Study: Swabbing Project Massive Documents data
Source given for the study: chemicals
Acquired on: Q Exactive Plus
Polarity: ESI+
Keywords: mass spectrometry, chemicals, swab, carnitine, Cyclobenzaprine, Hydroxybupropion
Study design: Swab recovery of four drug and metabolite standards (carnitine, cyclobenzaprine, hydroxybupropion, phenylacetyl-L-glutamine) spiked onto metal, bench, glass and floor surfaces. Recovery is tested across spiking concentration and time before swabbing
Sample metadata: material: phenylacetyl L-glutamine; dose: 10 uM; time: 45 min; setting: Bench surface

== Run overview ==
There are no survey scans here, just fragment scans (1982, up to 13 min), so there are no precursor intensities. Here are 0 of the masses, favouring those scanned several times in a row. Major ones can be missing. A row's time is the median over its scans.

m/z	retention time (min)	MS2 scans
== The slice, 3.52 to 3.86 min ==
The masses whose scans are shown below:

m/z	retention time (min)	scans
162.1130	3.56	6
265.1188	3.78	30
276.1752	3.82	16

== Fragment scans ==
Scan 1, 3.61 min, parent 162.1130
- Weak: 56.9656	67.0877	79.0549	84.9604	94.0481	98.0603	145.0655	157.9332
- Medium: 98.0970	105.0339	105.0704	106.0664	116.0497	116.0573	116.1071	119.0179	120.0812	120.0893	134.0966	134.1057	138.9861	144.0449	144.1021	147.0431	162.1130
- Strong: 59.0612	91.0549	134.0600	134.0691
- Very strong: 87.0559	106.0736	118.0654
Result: Ion formula C7H16NO3+; adduct and structure open. Much of the strong signal is not assigned to this ion.

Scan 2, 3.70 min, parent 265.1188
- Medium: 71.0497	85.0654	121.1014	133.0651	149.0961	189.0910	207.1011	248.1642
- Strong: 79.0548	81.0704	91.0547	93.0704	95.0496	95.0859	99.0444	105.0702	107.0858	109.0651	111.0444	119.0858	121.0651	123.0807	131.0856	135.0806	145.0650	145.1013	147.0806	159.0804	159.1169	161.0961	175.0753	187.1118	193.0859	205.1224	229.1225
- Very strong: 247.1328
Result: Ion formula C13H17N2O4+; adduct and structure open. Likely class: Carboxylic acids and derivatives. A better scan would help confirm this.
Peak assignments:
207.1011 C12H15O3+ loss of CH2N2O
193.0859 C11H13O3+ loss of C2H4N2O
189.0910 C12H13O2+ loss of CH4N2O2
175.0753 C11H11O2+ loss of C2H6N2O2
161.0961 C11H13O+
159.1169 C12H15+
159.0804 C11H11O+
149.0961 C10H13O+
147.0806 C10H11O+
145.1013 C11H13+
145.0650 C10H9O+
135.0806 C9H11O+
133.0651 C9H9O+
131.0856 C10H11+
123.0807 C8H11O+
121.1014 C9H13+
121.0651 C8H9O+
119.0858 C9H11+
111.0444 C6H7O2+
109.0651 C7H9O+
107.0858 C8H11+
105.0702 C8H9+
99.0444 C5H7O2+
95.0859 C7H11+
95.0496 C6H7O+
93.0704 C7H9+
91.0547 C7H7+
85.0654 C5H9O+
81.0704 C6H9+
79.0548 C6H7+
71.0497 C4H7O+

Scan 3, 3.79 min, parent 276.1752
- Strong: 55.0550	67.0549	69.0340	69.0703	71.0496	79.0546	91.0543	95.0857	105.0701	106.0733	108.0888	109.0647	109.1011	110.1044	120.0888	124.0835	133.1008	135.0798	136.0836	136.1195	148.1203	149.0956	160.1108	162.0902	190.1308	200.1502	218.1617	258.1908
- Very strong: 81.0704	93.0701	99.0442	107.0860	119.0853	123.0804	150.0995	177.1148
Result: Ion formula probably C20H22N+. The call may need more than this one scan.

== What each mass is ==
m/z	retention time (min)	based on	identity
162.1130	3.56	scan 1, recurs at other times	probably C7H16NO3+ (the spectrum may be mixed) (perhaps background, or a peak's tail)
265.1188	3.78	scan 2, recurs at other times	probably C13H17N2O4+ (perhaps background, or a peak's tail)
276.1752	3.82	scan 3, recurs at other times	tentatively C20H22N+ (perhaps background, or a peak's tail)